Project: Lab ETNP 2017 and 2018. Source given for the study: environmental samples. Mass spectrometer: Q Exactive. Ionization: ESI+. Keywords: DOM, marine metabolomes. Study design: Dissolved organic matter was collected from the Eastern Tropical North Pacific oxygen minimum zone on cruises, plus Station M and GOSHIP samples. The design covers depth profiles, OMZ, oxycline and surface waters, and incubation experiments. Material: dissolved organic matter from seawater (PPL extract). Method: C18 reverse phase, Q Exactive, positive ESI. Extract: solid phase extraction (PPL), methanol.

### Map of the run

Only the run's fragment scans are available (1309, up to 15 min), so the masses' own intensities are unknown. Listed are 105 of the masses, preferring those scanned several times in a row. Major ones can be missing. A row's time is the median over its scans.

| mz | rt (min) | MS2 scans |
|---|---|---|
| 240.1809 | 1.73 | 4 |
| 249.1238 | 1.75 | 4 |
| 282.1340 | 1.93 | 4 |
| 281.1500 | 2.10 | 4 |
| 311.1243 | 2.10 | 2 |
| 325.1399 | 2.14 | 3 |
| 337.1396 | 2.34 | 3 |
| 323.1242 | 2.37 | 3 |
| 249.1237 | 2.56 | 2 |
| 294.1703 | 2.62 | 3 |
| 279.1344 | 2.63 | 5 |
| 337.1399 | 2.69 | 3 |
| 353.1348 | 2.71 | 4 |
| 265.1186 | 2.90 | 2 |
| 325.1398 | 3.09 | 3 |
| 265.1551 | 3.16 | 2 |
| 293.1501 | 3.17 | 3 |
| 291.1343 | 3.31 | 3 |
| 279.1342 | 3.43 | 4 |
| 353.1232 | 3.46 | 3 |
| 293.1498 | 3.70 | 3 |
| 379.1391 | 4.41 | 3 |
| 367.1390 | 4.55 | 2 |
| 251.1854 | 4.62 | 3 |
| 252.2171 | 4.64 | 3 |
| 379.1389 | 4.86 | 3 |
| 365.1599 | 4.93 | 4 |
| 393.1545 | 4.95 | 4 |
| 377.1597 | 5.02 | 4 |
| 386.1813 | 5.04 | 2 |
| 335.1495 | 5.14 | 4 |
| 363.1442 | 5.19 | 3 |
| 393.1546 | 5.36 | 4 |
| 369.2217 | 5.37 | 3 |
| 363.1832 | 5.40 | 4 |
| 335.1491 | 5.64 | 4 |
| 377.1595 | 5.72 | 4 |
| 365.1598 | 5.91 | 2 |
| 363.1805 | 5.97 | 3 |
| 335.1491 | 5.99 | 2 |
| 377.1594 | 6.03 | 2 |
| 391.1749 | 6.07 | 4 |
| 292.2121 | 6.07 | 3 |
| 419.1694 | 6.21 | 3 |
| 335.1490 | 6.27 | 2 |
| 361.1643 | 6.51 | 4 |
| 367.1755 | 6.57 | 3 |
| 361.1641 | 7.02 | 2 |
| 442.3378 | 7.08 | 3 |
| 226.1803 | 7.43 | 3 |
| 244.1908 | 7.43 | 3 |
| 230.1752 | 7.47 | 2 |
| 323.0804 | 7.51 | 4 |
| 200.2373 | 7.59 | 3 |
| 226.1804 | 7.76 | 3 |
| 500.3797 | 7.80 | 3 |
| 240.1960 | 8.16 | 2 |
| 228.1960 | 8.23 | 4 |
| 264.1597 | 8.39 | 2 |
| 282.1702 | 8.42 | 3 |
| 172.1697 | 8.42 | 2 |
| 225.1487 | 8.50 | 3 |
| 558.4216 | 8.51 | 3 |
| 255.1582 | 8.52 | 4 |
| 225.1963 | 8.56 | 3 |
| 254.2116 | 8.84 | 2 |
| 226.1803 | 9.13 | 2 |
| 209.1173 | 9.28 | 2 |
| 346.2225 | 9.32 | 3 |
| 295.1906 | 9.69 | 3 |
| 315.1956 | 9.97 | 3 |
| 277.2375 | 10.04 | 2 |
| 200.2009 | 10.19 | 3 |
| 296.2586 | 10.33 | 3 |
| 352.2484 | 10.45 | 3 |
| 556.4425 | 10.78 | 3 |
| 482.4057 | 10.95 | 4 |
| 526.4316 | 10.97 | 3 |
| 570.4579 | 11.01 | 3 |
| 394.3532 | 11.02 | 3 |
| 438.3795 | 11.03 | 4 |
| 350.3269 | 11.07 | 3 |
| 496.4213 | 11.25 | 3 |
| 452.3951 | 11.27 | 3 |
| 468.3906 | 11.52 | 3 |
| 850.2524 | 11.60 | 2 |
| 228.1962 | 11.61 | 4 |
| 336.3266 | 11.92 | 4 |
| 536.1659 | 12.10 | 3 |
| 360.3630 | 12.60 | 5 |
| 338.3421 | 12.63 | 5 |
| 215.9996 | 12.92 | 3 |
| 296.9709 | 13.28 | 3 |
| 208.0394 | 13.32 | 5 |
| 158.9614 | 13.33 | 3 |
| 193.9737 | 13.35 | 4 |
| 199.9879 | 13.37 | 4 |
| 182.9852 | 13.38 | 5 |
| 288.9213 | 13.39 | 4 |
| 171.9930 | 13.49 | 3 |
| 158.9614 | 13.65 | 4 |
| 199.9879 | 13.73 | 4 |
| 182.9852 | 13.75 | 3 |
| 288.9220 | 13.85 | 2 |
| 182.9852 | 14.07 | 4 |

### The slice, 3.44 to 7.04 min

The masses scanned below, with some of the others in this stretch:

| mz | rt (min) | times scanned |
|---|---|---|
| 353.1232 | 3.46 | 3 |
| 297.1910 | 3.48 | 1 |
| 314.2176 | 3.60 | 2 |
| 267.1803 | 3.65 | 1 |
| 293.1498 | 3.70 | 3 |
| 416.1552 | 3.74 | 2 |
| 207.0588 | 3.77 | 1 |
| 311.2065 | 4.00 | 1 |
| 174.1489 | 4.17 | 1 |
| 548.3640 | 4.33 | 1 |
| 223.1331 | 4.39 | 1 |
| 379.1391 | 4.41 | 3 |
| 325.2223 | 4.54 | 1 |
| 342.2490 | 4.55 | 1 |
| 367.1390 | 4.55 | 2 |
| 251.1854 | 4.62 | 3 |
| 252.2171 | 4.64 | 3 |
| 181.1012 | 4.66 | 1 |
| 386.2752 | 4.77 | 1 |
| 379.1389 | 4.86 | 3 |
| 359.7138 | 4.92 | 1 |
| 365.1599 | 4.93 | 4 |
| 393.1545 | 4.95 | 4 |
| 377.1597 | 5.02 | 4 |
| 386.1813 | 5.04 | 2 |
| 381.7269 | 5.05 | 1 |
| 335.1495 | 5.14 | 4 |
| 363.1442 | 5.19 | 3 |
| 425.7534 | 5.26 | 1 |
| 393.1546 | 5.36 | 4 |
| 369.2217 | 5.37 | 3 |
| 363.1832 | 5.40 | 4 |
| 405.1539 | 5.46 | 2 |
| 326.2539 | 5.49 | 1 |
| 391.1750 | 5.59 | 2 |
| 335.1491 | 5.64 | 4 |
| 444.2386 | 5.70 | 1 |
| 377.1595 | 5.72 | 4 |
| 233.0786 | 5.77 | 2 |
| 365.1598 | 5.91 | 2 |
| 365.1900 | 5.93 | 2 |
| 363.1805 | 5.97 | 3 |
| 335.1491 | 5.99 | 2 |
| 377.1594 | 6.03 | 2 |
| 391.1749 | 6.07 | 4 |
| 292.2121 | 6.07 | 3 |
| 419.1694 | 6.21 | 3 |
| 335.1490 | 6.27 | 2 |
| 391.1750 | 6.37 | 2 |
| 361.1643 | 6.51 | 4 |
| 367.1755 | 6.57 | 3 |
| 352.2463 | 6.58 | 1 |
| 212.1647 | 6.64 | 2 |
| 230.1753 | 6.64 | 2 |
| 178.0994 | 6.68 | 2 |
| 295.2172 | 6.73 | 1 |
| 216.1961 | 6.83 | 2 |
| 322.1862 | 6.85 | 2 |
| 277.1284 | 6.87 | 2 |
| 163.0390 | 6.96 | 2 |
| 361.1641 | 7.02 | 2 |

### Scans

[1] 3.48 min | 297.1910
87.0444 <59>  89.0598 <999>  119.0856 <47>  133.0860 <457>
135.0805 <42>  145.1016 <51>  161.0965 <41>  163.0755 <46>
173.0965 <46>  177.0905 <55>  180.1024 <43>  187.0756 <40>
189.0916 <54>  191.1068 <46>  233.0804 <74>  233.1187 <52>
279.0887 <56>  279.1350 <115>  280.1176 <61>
Likely formula C13H28O7 ([M+H]+, ion C13H29O7+).
Possible structures for C13H28O7 [M+H]+ (probability): hexaethylene glycol monomethyl ether, COCCOCCOCCOCCOCCOCCO 0.14; not listed 0.86
Fragment ions: 87.0444 C4H7O2+; 89.0598 C4H9O2+; 119.0856 C9H11+; 133.0860 C6H13O3+; 135.0805 C9H11O+; 145.1016 C11H13+; 161.0965 C11H13O+; 163.0755 C10H11O2+

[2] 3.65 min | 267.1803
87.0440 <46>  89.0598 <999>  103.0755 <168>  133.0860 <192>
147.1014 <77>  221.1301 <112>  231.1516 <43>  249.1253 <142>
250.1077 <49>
Likely formula C12H26O6 ([M+H]+, ion C12H27O6+). Class: Organooxygen compounds.
Fragment ions: 87.0440 C4H7O2+; 89.0598 C4H9O2+; 103.0755 C5H11O2+; 133.0860 C6H13O3+; 147.1014 C7H15O3+

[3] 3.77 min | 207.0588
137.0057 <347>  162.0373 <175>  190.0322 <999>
The ion is C10H11N2OS+.
Fragment ions: 137.0057 C7H5OS+; 162.0373 C9H8NS+; 190.0322 C10H8NOS+

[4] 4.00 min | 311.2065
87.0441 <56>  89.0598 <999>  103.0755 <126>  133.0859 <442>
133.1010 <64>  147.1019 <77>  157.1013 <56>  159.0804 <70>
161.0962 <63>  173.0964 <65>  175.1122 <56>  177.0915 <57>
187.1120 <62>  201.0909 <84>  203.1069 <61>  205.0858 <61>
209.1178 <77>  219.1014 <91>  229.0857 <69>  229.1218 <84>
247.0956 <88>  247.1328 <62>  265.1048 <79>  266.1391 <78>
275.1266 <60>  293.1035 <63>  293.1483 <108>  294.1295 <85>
Likely formula C14H30O7 ([M+H]+, ion C14H31O7+).
Fragment ions: 87.0441 C4H7O2+; 89.0598 C4H9O2+; 103.0755 C5H11O2+; 133.0859 C6H13O3+; 133.1010 C10H13+; 147.1019 C7H15O3+; 157.1013 C12H13+; 159.0804 C11H11O+; 161.0962 C11H13O+; 209.1178 C12H17O3+

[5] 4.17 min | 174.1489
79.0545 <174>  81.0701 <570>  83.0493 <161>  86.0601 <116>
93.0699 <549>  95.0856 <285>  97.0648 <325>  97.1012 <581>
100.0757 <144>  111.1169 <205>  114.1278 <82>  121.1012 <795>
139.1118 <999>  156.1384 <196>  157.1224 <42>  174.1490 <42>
The ion is C9H20NO2+. Class: Fatty Acyls.
Fragment ions: 79.0545 C6H7+; 81.0701 C6H9+; 83.0493 C5H7O+; 86.0601 C4H8NO+; 93.0699 C7H9+; 95.0856 C7H11+; 97.0648 C6H9O+; 97.1012 C7H13+; 100.0757 C5H10NO+; 111.1169 C8H15+; 114.1278 C7H16N+; 121.1012 C9H13+; 139.1118 C9H15O+; 156.1384 C9H18NO+; 157.1224 C9H17O2+; 174.1490 C9H20NO2+ precursor

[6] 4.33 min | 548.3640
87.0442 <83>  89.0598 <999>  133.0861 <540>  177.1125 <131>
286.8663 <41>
Likely formula C24H50O12 ([M+NH4]+, ion C24H54NO12+). Class: Organooxygen compounds.
Possible structures for C24H50O12 [M+NH4]+ (probability): CCOCCOCCOCCOCCOCCOCCOCCOCCOCCOCCOCCO (in silico) 0.13; not listed 0.87
Fragment ions: 87.0442 C4H7O2+; 89.0598 C4H9O2+; 133.0861 C6H13O3+; 177.1125 C8H17O4+

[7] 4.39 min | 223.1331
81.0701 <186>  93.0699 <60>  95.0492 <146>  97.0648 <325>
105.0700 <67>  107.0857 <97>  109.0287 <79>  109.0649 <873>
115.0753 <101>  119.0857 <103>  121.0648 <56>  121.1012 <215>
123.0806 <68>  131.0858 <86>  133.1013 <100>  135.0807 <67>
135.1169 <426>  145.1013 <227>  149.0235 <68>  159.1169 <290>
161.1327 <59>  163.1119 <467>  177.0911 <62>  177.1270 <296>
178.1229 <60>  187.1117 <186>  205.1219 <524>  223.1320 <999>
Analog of Rupestonic acid (C=C(C(=O)O)C1CCC(C)C2CC(=O)C(C)=C2C1); mass difference -26.0157, -C2H2. Formula C13H18O3, [M+H]+. The link is tentative.
Fragment ions: 81.0701 C6H9+; 93.0699 C7H9+; 95.0492 C6H7O+; 97.0648 C6H9O+; 105.0700 C8H9+; 107.0857 C8H11+; 109.0649 C7H9O+; 119.0857 C9H11+; 121.0648 C8H9O+; 121.1012 C9H13+; 123.0806 C8H11O+; 131.0858 C10H11+; 133.1013 C10H13+; 135.0807 C9H11O+; 135.1169 C10H15+; 145.1013 C11H13+; 159.1169 C12H15+; 161.1327 C12H17+; 163.1119 C11H15O+; 177.1270 C12H17O+; 187.1117 C13H15O+; 205.1219 C13H17O2+; 223.1320 C13H19O3+ precursor

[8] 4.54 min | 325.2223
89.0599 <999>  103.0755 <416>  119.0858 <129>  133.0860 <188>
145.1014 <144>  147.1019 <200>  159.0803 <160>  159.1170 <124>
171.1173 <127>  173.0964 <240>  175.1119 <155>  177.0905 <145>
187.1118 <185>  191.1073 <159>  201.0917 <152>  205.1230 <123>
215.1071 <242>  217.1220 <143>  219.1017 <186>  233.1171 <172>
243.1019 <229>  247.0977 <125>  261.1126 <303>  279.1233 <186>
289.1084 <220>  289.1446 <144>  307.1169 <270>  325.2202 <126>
Likely formula C15H32O7 ([M+H]+, ion C15H33O7+).
Fragment ions: 89.0599 C4H9O2+; 103.0755 C5H11O2+; 119.0858 C9H11+; 133.0860 C6H13O3+; 145.1014 C11H13+; 147.1019 C7H15O3+; 159.0803 C11H11O+; 159.1170 C12H15+; 171.1173 C13H15+; 173.0964 C12H13O+; 175.1119 C12H15O+; 177.0905 C11H13O2+; 325.2202 C15H33O7+ precursor

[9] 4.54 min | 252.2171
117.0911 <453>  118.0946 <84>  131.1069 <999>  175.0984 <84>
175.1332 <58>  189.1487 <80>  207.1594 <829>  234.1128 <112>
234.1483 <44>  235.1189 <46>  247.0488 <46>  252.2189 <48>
Likely formula C12H26O4 ([M+NH4]+, ion C12H30NO4+). Class: Organooxygen compounds.
Fragment ions: 117.0911 C6H13O2+; 131.1069 C7H15O2+; 175.1332 C9H19O3+; 189.1487 C10H21O3+; 207.1594 C10H23O4+; 252.2189 C12H30NO4+ precursor

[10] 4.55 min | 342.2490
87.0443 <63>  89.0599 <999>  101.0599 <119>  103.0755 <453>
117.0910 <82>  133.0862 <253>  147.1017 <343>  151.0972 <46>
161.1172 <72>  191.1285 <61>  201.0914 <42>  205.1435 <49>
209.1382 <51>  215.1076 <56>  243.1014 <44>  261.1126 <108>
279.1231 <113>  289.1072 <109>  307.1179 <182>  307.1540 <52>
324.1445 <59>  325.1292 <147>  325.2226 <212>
Elutes with scan 8, and together they fit one molecule, C15H32O7, as [M+H]+ there and [M+NH4]+ here. That would make the ion C15H36NO7+.
Fragment ions: 87.0443 C4H7O2+; 89.0599 C4H9O2+; 101.0599 C5H9O2+; 103.0755 C5H11O2+; 117.0910 C6H13O2+; 133.0862 C6H13O3+; 147.1017 C7H15O3+; 151.0972 C6H15O4+; 161.1172 C8H17O3+; 209.1382 C9H21O5+; 325.2226 C15H33O7+

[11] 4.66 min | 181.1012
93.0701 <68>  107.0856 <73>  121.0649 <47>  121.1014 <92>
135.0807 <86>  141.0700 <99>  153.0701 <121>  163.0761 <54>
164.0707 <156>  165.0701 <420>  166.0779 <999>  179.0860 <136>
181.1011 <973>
The ion is C14H13+.
Fragment ions: 93.0701 C7H9+; 141.0700 C11H9+; 153.0701 C12H9+; 165.0701 C13H9+; 166.0779 C13H10+•; 181.1011 C14H13+ precursor

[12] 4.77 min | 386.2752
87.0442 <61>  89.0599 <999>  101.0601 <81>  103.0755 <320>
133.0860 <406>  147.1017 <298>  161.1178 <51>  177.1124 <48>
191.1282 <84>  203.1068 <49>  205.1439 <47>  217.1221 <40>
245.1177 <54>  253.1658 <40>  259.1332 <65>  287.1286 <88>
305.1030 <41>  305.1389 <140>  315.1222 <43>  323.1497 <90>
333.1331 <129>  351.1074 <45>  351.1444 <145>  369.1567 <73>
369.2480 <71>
Likely formula C17H36O8 ([M+NH4]+, ion C17H40NO8+). A better scan would help confirm this.
Fragment ions: 87.0442 C4H7O2+; 89.0599 C4H9O2+; 101.0601 C5H9O2+; 103.0755 C5H11O2+; 133.0860 C6H13O3+; 147.1017 C7H15O3+; 161.1178 C8H17O3+; 177.1124 C8H17O4+; 191.1282 C9H19O4+; 203.1068 C13H15O2+; 205.1439 C10H21O4+; 369.2480 C17H37O8+

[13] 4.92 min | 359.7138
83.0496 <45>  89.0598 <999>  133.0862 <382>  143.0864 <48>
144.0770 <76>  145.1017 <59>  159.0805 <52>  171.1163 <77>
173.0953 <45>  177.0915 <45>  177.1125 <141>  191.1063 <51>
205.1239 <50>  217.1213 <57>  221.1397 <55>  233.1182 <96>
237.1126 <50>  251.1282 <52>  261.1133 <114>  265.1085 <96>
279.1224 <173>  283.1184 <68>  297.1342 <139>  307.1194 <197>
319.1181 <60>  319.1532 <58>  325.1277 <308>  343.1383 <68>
Small ions: 145.1017 C11H13+, 144.0770 C5H10N3O2+, 133.0862 C6H13O3+, 89.0598 C4H9O2+.

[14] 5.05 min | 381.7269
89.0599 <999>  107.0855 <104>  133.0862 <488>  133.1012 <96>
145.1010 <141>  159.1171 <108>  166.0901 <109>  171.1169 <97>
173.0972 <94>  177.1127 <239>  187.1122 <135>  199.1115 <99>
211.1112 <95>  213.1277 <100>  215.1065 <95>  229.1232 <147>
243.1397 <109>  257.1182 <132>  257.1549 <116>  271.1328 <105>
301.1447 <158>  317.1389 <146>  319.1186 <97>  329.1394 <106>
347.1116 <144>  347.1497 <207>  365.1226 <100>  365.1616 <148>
Small ions: 171.1169 C13H15+, 159.1171 C12H15+, 145.1010 C11H13+, 133.1012 C10H13+, 133.0862 C6H13O3+, 107.0855 C8H11+, 89.0599 C4H9O2+.

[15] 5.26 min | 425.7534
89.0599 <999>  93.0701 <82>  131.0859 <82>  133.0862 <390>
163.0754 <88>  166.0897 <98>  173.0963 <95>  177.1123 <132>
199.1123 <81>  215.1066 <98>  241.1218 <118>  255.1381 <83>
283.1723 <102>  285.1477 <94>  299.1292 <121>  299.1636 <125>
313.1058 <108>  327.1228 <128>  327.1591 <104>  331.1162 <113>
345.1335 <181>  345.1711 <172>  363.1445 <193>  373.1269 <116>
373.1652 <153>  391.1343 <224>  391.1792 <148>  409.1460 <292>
Small ions: 133.0862 C6H13O3+, 131.0859 C10H11+, 93.0701 C7H9+, 89.0599 C4H9O2+.

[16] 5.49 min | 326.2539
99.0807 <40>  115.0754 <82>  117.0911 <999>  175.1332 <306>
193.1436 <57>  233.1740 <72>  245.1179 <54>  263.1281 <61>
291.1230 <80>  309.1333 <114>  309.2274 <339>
Likely formula C15H32O6 ([M+NH4]+, ion C15H36NO6+). Class: Organooxygen compounds.
Fragment ions: 99.0807 C6H11O+; 115.0754 C6H11O2+; 117.0911 C6H13O2+; 175.1332 C9H19O3+; 193.1436 C9H21O4+; 233.1740 C12H25O4+; 309.2274 C15H33O6+

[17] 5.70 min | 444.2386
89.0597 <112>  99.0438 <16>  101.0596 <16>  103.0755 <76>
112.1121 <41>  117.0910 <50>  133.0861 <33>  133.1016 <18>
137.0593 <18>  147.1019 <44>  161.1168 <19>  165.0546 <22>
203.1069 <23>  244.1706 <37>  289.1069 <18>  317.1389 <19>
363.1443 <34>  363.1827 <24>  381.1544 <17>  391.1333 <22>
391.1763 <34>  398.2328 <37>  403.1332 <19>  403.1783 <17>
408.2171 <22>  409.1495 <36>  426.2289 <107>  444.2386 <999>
Best ion formula, uncertain: C25H34NO6+.
Fragment ions: 99.0438 C5H7O2+; 101.0596 C5H9O2+; 103.0755 C5H11O2+; 112.1121 C7H14N+; 117.0910 C6H13O2+; 133.1016 C10H13+; 137.0593 C8H9O2+; 147.1019 C7H15O3+; 161.1168 C8H17O3+; 165.0546 C9H9O3+; 203.1069 C13H15O2+; 244.1706 C16H22NO+; 289.1069 C16H17O5+; 317.1389 C18H21O5+; 363.1827 C23H25NO3+•; 398.2328 C24H32NO4+; 408.2171 C25H30NO4+; 426.2289 C25H32NO5+; 444.2386 C25H34NO6+ precursor

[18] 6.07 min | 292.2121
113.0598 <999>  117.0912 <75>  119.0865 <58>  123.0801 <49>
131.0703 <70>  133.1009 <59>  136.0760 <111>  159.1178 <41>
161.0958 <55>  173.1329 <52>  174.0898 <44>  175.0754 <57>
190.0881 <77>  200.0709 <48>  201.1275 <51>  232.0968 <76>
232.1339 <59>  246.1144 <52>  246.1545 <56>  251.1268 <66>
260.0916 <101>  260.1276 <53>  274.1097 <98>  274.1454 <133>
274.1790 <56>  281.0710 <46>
Likely formula C14H26O5 ([M+NH4]+, ion C14H30NO5+).
Fragment ions: 113.0598 C6H9O2+; 117.0912 C6H13O2+; 119.0865 C9H11+; 123.0801 C8H11O+; 131.0703 C6H11O3+; 133.1009 C10H13+; 159.1178 C12H15+; 161.0958 C11H13O+; 173.1329 C13H17+

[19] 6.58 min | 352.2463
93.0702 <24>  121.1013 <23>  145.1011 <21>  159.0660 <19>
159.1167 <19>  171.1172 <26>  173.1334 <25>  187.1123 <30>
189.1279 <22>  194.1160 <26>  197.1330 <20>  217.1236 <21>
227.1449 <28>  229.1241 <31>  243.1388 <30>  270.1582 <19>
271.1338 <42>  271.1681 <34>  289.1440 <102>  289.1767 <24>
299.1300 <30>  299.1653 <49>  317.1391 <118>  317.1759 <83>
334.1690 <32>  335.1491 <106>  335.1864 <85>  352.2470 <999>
Small ions: 159.1167 C12H15+, 145.1011 C11H13+, 121.1013 C9H13+, 93.0702 C7H9+.

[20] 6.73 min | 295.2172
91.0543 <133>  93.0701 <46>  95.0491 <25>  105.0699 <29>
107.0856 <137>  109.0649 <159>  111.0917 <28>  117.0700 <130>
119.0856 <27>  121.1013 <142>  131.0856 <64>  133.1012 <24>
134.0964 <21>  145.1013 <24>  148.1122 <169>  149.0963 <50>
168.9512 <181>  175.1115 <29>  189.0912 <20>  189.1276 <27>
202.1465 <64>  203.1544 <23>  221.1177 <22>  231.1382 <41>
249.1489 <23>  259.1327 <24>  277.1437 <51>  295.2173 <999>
The ion is C20H27N2+.
Fragment ions: 91.0543 C7H7+; 93.0701 C7H9+; 105.0699 C8H9+; 107.0856 C8H11+; 111.0917 C6H11N2+; 117.0700 C9H9+; 119.0856 C9H11+; 121.1013 C9H13+; 131.0856 C10H11+; 133.1012 C10H13+; 134.0964 C9H12N+; 145.1013 C11H13+; 148.1122 C10H14N+; 202.1465 C13H18N2+•; 203.1544 C13H19N2+; 295.2173 C20H27N2+ precursor

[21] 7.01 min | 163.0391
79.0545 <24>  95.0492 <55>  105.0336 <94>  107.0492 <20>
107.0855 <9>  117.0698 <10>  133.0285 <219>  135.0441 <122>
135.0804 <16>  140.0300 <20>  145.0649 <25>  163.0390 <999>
Likely formula C9H6O3 ([M+H]+, ion C9H7O3+).
Fragment ions: 79.0545 C6H7+; 105.0336 C7H5O+; 107.0492 C7H7O+; 133.0285 C8H5O2+; 135.0441 C8H7O2+; 163.0390 C9H7O3+ precursor

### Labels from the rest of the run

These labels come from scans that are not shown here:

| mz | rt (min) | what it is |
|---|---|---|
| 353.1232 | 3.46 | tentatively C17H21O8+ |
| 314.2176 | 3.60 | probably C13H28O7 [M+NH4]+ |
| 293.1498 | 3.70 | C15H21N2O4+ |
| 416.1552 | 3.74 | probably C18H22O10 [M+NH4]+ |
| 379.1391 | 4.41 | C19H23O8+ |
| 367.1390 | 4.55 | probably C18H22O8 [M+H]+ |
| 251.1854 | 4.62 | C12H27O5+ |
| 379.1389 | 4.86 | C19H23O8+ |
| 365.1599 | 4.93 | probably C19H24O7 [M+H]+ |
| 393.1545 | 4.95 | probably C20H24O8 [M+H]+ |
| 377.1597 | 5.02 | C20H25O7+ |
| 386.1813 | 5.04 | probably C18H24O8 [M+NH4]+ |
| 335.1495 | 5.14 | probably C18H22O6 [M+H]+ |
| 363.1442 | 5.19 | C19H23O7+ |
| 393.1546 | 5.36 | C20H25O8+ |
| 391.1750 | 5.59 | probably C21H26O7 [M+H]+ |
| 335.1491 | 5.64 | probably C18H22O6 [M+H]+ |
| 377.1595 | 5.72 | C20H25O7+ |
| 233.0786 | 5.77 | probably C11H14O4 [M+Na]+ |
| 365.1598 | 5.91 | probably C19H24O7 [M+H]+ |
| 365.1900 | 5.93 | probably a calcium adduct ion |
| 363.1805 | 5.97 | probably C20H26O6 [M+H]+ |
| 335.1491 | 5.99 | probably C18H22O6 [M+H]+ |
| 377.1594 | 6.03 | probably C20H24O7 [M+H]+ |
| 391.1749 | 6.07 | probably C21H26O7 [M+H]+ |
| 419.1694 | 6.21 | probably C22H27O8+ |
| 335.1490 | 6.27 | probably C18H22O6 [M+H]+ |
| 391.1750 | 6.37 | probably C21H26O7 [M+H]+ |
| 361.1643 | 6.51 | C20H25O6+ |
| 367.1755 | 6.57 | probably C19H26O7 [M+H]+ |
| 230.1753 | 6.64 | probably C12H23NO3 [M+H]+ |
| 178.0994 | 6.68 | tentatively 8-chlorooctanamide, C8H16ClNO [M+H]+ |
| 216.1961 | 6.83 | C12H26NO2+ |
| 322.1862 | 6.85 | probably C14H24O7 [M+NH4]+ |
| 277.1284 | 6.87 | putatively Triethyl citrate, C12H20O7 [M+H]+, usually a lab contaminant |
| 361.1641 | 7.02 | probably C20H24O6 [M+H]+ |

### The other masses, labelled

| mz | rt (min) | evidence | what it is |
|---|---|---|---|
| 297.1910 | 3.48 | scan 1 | probably C13H28O7 [M+H]+ |
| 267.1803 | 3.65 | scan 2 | probably C12H26O6 [M+H]+ |
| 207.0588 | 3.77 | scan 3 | C10H11N2OS+ |
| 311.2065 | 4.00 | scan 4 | probably C14H30O7 [M+H]+ |
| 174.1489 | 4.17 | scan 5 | C9H20NO2+ |
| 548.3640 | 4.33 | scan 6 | probably C24H50O12 [M+NH4]+, in a PEG-type series, so probably a contaminant |
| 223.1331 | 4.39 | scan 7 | probably C13H18O3 [M+H]+ |
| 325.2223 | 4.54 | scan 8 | probably C15H32O7 [M+H]+ |
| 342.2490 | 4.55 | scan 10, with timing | probably [M+NH4]+ of the molecule that gives 325.2223 (C15H32O7) |
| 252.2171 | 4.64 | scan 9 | probably C12H26O4 [M+NH4]+ |
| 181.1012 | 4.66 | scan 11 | C14H13+ |
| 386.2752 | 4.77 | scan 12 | probably C17H36O8 [M+NH4]+ |
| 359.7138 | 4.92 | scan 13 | unknown |
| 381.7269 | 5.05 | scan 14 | unknown |
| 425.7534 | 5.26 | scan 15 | unknown |
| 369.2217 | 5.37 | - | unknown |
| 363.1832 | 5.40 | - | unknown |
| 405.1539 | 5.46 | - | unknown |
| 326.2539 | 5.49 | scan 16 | probably C15H32O6 [M+NH4]+ |
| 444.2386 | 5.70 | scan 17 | tentatively C25H34NO6+ |
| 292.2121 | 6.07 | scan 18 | probably C14H26O5 [M+NH4]+ |
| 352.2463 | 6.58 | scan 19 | unknown |
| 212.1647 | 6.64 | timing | probably [M+H-H2O]+ of the molecule that gives 230.1753 (C12H23NO3) |
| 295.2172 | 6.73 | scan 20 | C20H27N2+ |
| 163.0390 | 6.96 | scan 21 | probably C9H6O3 [M+H]+ |

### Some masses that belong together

- At 4.54 min, 2 masses probably come from one molecule, C15H32O7: 325.2223 [M+H]+ and 342.2490 [M+NH4]+.
- At 6.64 min, 2 masses probably come from one molecule, C12H23NO3: 230.1753 [M+H]+ and 212.1647 [M+H-H2O]+.